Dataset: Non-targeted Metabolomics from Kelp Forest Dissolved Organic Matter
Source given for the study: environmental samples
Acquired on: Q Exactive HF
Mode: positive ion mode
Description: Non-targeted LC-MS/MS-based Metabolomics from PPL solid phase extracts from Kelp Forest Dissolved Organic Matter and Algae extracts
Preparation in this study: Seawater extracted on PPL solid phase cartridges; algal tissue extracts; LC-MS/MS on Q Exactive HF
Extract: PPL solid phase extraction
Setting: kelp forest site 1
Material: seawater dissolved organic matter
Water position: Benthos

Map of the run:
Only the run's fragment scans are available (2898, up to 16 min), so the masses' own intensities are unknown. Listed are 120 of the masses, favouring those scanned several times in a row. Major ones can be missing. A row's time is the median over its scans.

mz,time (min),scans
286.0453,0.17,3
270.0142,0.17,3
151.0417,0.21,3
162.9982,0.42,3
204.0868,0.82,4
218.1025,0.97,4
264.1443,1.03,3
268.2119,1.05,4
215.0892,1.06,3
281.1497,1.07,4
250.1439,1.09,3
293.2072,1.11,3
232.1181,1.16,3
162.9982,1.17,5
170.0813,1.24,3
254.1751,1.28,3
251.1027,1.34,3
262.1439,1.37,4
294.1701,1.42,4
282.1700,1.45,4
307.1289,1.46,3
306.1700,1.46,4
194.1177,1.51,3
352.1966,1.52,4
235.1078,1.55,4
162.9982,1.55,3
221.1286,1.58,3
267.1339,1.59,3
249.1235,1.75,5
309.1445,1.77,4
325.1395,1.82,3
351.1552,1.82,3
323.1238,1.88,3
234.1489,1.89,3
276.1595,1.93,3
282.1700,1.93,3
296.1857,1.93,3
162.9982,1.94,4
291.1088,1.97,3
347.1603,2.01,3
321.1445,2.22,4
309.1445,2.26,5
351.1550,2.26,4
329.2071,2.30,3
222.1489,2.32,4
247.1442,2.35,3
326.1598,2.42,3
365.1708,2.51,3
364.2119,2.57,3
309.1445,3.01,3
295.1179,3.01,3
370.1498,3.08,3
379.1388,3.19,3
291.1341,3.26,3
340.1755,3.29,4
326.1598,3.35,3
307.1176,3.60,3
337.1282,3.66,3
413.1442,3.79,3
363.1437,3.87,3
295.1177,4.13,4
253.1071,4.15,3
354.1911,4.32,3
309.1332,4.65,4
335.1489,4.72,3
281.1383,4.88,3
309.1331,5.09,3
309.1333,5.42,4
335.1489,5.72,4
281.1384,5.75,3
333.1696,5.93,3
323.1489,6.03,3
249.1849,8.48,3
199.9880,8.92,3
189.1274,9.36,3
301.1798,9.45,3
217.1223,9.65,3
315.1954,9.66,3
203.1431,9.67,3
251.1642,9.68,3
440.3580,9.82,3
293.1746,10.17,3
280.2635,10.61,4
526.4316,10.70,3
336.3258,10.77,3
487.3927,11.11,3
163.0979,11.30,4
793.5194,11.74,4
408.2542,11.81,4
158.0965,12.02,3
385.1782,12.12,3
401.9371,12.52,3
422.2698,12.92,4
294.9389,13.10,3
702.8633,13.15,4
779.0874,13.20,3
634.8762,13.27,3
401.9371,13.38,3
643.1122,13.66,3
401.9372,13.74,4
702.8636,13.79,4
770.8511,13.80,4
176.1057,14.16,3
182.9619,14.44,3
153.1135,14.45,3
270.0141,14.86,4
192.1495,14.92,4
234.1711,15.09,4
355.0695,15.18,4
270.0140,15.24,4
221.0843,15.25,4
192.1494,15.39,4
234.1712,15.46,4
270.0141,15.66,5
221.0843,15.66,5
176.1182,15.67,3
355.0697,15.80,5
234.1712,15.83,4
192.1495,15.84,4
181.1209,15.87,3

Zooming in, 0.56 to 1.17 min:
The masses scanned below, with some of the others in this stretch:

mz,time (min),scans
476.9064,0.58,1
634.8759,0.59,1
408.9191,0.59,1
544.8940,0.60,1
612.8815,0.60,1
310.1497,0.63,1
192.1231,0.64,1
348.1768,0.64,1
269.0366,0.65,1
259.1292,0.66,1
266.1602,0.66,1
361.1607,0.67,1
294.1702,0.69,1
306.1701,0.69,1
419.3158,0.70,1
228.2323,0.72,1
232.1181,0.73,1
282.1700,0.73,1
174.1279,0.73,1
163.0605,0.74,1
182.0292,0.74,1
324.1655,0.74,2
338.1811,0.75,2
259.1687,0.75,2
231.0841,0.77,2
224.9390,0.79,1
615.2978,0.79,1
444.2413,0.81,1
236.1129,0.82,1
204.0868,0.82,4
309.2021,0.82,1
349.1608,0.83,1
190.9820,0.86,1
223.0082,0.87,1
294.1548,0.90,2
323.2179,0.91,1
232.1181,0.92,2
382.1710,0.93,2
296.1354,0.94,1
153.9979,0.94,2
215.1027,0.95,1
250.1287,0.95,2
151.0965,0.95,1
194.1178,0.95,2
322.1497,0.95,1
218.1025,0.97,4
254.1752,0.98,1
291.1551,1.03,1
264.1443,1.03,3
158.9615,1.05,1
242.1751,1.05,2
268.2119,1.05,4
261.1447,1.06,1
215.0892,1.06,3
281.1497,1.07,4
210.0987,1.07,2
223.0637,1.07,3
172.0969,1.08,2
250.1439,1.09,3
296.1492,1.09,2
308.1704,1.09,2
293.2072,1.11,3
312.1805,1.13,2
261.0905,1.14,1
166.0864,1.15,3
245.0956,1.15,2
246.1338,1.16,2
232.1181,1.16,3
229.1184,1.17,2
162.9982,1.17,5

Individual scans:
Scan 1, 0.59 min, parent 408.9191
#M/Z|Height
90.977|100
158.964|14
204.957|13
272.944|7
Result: Reads as inorganic or metal-containing ion. Confidence 0.80.

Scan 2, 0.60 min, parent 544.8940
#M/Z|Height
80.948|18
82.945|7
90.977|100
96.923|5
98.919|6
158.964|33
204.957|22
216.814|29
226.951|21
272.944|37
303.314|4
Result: Reads as inorganic or metal-containing ion. Confidence 0.80.

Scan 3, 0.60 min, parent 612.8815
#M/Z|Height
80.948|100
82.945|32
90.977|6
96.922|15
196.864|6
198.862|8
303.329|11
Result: Reads as inorganic or metal-containing ion. Confidence 0.80.

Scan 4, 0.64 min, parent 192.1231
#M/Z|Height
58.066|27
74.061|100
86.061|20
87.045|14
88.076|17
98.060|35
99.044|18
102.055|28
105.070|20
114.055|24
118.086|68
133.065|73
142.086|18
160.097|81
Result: Ion C8H18NO4+, likely [M+H]+ of C8H17NO4; structure open. Confidence 0.88.
Peaks: 58.066 C3H8N+; 74.061 C3H8NO+; 86.061 C4H8NO+; 87.045 C4H7O2+; 88.076 C4H10NO+; 98.060 C5H8NO+; 99.044 C5H7O2+; 102.055 C4H8NO2+; 114.055 C5H8NO2+; 118.086 C5H12NO2+; 142.086 C7H12NO2+; 160.097 C7H14NO3+

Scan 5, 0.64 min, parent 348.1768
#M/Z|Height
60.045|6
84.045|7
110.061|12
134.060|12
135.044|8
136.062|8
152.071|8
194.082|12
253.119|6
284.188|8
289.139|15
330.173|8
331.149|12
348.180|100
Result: Low-mass fragments fit 152.071 C8H10NO2+, 136.062 C5H6N5+, 110.061 C6H8NO+, 84.045 C4H6NO+, 60.045 C2H6NO+.

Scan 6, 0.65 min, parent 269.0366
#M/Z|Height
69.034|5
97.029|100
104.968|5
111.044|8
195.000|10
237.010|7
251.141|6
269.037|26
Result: Low-mass fragments fit 69.034 C4H5O+. Candidate ion formulas, none certain: C16H10ClO2+ 0.22; C15H10O3P+ 0.10.

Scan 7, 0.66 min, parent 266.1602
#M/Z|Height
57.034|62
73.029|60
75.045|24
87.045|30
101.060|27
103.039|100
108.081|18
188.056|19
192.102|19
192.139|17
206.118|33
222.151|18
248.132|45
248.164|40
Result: Best ion formula, uncertain: C11H24NO6+. The call may need more than this one scan. Confidence 0.55.
Peaks: 57.034 C3H5O+; 73.029 C3H5O2+; 75.045 C3H7O2+; 87.045 C4H7O2+; 101.060 C5H9O2+; 103.039 C4H7O3+

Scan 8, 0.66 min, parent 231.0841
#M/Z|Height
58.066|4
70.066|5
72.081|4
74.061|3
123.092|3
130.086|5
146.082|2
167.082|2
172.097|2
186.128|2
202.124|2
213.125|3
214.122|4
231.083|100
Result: Low-mass fragments fit 167.082 C8H11N2O2+, 123.092 C7H11N2+, 74.061 C3H8NO+, 72.081 C4H10N+, 70.066 C4H8N+, 58.066 C3H8N+.

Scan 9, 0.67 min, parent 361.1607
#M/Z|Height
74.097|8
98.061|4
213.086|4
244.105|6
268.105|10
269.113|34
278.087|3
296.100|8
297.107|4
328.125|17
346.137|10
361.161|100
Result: Ion C15H25N2O8+, likely [M+H]+ of C15H24N2O8; structure open.

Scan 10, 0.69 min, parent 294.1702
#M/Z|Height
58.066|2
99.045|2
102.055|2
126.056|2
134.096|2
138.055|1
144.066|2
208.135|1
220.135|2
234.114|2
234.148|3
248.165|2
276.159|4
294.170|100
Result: The ion is C16H24NO4+. Confidence 0.99.
Peaks: 58.066 C3H8N+; 99.045 C5H7O2+; 102.055 C4H8NO2+; 126.056 C6H8NO2+; 134.096 C9H12N+; 138.055 C7H8NO2+; 144.066 C6H10NO3+; 234.114 C13H16NO3+; 248.165 C15H22NO2+; 294.170 C16H24NO4+ (precursor)

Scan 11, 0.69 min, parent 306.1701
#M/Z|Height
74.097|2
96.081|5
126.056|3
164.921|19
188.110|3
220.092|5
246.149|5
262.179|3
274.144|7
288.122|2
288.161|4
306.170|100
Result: The ion is C17H24NO4+. A better scan would help confirm this.

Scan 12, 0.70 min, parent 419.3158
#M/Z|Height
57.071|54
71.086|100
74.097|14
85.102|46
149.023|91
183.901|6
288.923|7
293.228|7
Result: Ion C26H43O4+, likely [M+H]+ of C26H42O4; structure open. Confidence 0.97.
Peaks: 57.071 C4H9+; 71.086 C5H11+; 85.102 C6H13+; 149.023 C8H5O3+

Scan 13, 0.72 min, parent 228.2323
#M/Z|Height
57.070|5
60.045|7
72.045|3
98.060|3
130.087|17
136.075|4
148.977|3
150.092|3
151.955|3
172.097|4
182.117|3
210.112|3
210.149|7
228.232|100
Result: The ion is C14H30NO+. A better scan would help confirm this.

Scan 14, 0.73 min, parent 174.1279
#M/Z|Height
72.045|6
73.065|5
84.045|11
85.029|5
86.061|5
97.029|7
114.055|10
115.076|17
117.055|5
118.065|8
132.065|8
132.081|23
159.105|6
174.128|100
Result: Tentatively 2,2,4-Trimethyl-1,2-dihydroquinoline, CC1=CC(C)(C)Nc2ccccc21 (C12H15N, [M+H]+).

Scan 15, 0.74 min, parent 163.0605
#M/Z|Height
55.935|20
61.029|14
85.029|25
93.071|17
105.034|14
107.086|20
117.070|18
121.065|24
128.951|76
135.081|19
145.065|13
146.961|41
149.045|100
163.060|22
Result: Best ion formula, uncertain: C6H11O5+. A better scan would help confirm this.

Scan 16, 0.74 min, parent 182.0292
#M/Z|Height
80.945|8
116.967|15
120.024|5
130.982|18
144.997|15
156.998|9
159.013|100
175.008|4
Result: Reads as inorganic or metal-containing ion. A better scan would help confirm this. Confidence 0.78.

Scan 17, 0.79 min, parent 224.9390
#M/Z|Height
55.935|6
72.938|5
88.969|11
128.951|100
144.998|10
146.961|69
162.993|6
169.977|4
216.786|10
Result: Reads as inorganic or metal-containing ion. Confidence 0.80.

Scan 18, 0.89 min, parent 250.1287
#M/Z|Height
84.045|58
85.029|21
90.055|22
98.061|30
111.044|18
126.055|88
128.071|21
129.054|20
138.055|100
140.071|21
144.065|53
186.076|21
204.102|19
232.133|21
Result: Ion C10H20NO6+, likely [M+H]+ of C10H19NO6; structure open. Confidence 0.93.
Peaks: 84.045 C4H6NO+; 85.029 C4H5O2+; 90.055 C3H8NO2+; 98.061 C5H8NO+; 111.044 C6H7O2+; 126.055 C6H8NO2+; 128.071 C6H10NO2+; 129.054 C6H9O3+; 138.055 C7H8NO2+; 140.071 C7H10NO2+; 144.065 C6H10NO3+; 186.076 C8H12NO4+

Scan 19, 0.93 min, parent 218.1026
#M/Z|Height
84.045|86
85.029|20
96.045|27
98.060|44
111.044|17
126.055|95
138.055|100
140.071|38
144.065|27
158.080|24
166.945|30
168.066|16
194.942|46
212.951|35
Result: The ion is C9H16NO5+. Confidence 0.97.
Peaks: 84.045 C4H6NO+; 85.029 C4H5O2+; 96.045 C5H6NO+; 98.060 C5H8NO+; 111.044 C6H7O2+; 126.055 C6H8NO2+; 138.055 C7H8NO2+; 140.071 C7H10NO2+; 144.065 C6H10NO3+; 168.066 C8H10NO3+

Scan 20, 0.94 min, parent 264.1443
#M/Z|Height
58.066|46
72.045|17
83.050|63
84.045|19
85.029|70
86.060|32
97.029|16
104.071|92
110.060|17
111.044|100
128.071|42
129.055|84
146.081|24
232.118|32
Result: The ion is C11H22NO6+. Confidence 0.97.
Peaks: 58.066 C3H8N+; 72.045 C3H6NO+; 83.050 C5H7O+; 84.045 C4H6NO+; 85.029 C4H5O2+; 86.060 C4H8NO+; 97.029 C5H5O2+; 104.071 C4H10NO2+; 110.060 C6H8NO+; 111.044 C6H7O2+; 128.071 C6H10NO2+; 129.055 C6H9O3+; 146.081 C6H12NO3+; 232.118 C10H18NO5+

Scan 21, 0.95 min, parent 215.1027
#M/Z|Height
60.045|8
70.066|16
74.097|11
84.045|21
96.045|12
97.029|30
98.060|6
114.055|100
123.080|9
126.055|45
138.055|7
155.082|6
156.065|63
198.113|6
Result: The ion is C9H15N2O4+. Confidence 0.99.
Peaks: 60.045 C2H6NO+; 70.066 C4H8N+; 74.097 C4H12N+; 84.045 C4H6NO+; 96.045 C5H6NO+; 97.029 C5H5O2+; 98.060 C5H8NO+; 114.055 C5H8NO2+; 123.080 C8H11O+; 126.055 C6H8NO2+; 138.055 C7H8NO2+; 155.082 C7H11N2O2+; 156.065 C7H10NO3+

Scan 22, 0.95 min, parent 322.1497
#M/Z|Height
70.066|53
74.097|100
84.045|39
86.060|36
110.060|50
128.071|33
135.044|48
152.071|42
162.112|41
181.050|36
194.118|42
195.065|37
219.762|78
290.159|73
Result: Ion C13H24NO8+, likely [M+H]+ of C13H23NO8; structure open. Confidence 0.73.
Peaks: 70.066 C4H8N+; 74.097 C4H12N+; 84.045 C4H6NO+; 86.060 C4H8NO+; 110.060 C6H8NO+; 128.071 C6H10NO2+; 135.044 C8H7O2+; 152.071 C8H10NO2+; 162.112 C7H16NO3+; 194.118 C11H16NO2+; 195.065 C10H11O4+
Chance of each structure: CC1OC(O)C(O)C(O)C1NC1C=C(CO)C(O)C(O)C1O as [M+H]+ 20%; COC1OC(C)C(NC(=O)C(CCO)OC(C)=O)C(O)C1O as [M+H]+ 11%; Camiglibose, COC1OC(CN2CC(O)C(O)C(O)C2CO)C(O)C(O)C1O as [M+H-H2O]+ 9%; COC1OC(C)C(NC(=O)C(O)CCOC(C)=O)C(O)C1O as [M+H]+ 7%; other 53%

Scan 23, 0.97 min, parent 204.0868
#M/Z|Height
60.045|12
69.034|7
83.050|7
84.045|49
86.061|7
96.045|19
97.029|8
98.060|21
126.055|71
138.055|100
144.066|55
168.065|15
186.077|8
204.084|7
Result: The ion is C8H14NO5+. Confidence 1.00.
Peaks: 60.045 C2H6NO+; 69.034 C4H5O+; 83.050 C5H7O+; 84.045 C4H6NO+; 86.061 C4H8NO+; 96.045 C5H6NO+; 97.029 C5H5O2+; 98.060 C5H8NO+; 126.055 C6H8NO2+; 138.055 C7H8NO2+; 144.066 C6H10NO3+; 168.065 C8H10NO3+; 186.077 C8H12NO4+

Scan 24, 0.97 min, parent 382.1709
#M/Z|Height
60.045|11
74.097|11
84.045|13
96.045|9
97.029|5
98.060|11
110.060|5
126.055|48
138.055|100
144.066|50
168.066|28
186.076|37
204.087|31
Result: Ion C15H28NO10+, likely [M+H]+ of C15H27NO10; structure open. Confidence 0.98.
Peaks: 60.045 C2H6NO+; 74.097 C4H12N+; 84.045 C4H6NO+; 96.045 C5H6NO+; 97.029 C5H5O2+; 98.060 C5H8NO+; 110.060 C6H8NO+; 126.055 C6H8NO2+; 138.055 C7H8NO2+; 144.066 C6H10NO3+; 168.066 C8H10NO3+; 186.076 C8H12NO4+; 204.087 C8H14NO5+

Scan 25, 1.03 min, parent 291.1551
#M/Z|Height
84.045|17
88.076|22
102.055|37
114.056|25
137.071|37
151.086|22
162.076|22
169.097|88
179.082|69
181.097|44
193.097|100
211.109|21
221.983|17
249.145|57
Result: Ion C12H23N2O6+, likely [M+H]+ of C12H22N2O6; structure open. Confidence 0.91.
Peaks: 84.045 C4H6NO+; 88.076 C4H10NO+; 102.055 C4H8NO2+; 114.056 C5H8NO2+; 137.071 C7H9N2O+; 151.086 C8H11N2O+; 162.076 C6H12NO4+; 169.097 C8H13N2O2+; 179.082 C9H11N2O2+; 181.097 C9H13N2O2+; 193.097 C10H13N2O2+; 211.109 C10H15N2O3+; 249.145 C10H21N2O5+

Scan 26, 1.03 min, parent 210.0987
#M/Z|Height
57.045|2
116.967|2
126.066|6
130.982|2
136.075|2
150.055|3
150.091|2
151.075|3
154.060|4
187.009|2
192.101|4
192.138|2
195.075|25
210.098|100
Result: Ion C8H12N5O2+, likely [M+H]+ of C8H11N5O2; structure open. Confidence 0.93.
Peaks: 57.045 C2H5N2+; 126.066 C5H8N3O+; 151.075 C7H9N3O+•; 195.075 C7H9N5O2+•; 210.098 C8H12N5O2+ (precursor)
Chance of each structure for C8H11N5O2 [M+H]+: 8-hydroxy-6-imino-1,3,9-trimethylpurin-2-one, Cn1c(=N)c2nc(O)n(C)c2n(C)c1=O 8%; 2-amino-6-methoxy-7,9-dimethylpurin-8-one, COc1nc(N)nc2c1n(C)c(=O)n2C 6%; 8-Aminocaffeine, Cn1c(=O)c2c(nc(N)n2C)n(C)c1=O 4%; Cn1c(=O)c2c(nc(O)n2C)n(C)c1=N (in silico) 3%; other 79%

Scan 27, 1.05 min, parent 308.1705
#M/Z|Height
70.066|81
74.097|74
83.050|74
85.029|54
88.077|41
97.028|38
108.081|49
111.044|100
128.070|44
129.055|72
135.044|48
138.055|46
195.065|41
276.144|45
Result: Best ion formula, uncertain: C13H26NO7+. Confidence 0.58.
Peaks: 70.066 C4H8N+; 74.097 C4H12N+; 83.050 C5H7O+; 85.029 C4H5O2+; 88.077 C4H10NO+; 97.028 C5H5O2+; 108.081 C7H10N+; 111.044 C6H7O2+; 128.070 C6H10NO2+; 129.055 C6H9O3+; 135.044 C8H7O2+; 138.055 C7H8NO2+; 195.065 C10H11O4+; 276.144 C12H22NO6+
Chance of each structure for C13H25NO7 [M+H]+: CNC(C(=O)OC)C(C)OC1OC(C)C(O)C(O)C1OC 21%; other 79%

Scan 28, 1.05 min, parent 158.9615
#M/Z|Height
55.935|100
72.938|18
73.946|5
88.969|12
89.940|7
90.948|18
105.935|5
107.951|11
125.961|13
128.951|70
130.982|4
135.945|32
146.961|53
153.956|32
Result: Reads as salt cluster ion. Confidence 0.80.

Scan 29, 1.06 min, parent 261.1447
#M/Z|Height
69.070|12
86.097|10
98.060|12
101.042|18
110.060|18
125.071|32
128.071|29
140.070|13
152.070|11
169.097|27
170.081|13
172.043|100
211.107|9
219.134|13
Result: Best ion formula, uncertain: C11H21N2O5+. Confidence 0.53.
Peaks: 69.070 C5H9+; 86.097 C5H12N+; 98.060 C5H8NO+; 110.060 C6H8NO+; 125.071 C6H9N2O+; 128.071 C6H10NO2+; 140.070 C7H10NO2+; 152.070 C8H10NO2+; 169.097 C8H13N2O2+; 170.081 C8H12NO3+; 211.107 C10H15N2O3+; 219.134 C9H19N2O4+

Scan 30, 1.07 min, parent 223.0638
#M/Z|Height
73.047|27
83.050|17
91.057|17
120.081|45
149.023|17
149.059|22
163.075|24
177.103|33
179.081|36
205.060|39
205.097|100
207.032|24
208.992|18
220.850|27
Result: Low-mass fragments fit 120.081 C8H10N+, 83.050 C5H7O+.

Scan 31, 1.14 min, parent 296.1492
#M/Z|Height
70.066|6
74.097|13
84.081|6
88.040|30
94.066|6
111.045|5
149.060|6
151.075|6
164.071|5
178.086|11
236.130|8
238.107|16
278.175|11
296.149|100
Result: Ion C15H22NO5+, likely [M+H]+ of C15H21NO5; structure open. Confidence 0.84.
Peaks: 70.066 C4H8N+; 74.097 C4H12N+; 84.081 C5H10N+; 88.040 C3H6NO2+; 94.066 C6H8N+; 111.045 C6H7O2+; 149.060 C9H9O2+; 164.071 C9H10NO2+; 178.086 C10H12NO2+; 296.149 C15H22NO5+ (precursor)

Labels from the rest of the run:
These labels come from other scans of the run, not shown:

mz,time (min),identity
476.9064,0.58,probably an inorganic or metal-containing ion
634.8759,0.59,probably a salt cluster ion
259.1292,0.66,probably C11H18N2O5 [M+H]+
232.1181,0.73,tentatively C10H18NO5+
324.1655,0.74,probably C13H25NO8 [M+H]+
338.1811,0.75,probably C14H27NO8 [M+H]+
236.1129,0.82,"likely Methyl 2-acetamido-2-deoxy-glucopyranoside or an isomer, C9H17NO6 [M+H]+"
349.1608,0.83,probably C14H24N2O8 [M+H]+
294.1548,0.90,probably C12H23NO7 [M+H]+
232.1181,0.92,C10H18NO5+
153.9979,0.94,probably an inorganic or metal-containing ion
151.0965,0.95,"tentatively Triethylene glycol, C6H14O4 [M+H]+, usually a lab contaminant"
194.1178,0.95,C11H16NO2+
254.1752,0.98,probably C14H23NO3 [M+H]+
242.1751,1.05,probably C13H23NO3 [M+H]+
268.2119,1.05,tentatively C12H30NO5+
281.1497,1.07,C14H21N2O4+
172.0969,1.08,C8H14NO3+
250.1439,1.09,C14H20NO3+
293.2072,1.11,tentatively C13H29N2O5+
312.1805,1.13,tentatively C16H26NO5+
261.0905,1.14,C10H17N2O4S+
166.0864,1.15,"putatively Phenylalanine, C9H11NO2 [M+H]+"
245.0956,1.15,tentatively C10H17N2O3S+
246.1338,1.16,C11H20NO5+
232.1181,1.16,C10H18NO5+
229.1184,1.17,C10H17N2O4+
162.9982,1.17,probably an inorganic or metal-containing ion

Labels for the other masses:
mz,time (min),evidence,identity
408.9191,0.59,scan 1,probably an inorganic or metal-containing ion
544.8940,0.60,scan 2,probably an inorganic or metal-containing ion
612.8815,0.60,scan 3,probably an inorganic or metal-containing ion
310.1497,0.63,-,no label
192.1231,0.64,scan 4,probably C8H17NO4 [M+H]+
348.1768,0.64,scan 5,no label
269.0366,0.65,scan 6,no label
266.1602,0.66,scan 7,tentatively C11H24NO6+
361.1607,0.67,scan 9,probably C15H24N2O8 [M+H]+
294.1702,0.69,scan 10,C16H24NO4+
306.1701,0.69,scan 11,probably C17H24NO4+
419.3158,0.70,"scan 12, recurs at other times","probably C26H42O4 [M+H]+ (perhaps background, or a peak's tail)"
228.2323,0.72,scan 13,probably C14H30NO+
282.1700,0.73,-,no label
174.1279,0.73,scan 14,"tentatively 2,2,4-Trimethyl-1,2-dihydroquinoline, C12H15N [M+H]+, usually a lab contaminant"
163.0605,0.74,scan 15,tentatively C6H11O5+
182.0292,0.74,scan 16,probably an inorganic or metal-containing ion
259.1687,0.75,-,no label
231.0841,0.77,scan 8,no label
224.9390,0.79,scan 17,probably an inorganic or metal-containing ion
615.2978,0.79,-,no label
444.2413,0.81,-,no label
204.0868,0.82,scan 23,C8H14NO5+
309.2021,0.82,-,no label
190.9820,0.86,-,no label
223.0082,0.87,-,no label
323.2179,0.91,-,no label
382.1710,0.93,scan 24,probably C15H27NO10 [M+H]+
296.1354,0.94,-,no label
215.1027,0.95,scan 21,C9H15N2O4+
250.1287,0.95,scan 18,probably C10H19NO6 [M+H]+
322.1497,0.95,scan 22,probably C13H23NO8 [M+H]+
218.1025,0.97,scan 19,C9H16NO5+
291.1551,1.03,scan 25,probably C12H22N2O6 [M+H]+
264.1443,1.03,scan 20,C11H22NO6+
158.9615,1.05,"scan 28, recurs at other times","probably a salt cluster ion (perhaps background, or a peak's tail)"
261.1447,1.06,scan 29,tentatively C11H21N2O5+
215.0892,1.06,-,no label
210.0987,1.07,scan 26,probably C8H11N5O2 [M+H]+
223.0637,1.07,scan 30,no label
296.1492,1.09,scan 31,probably C15H21NO5 [M+H]+
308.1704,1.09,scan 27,tentatively C13H26NO7+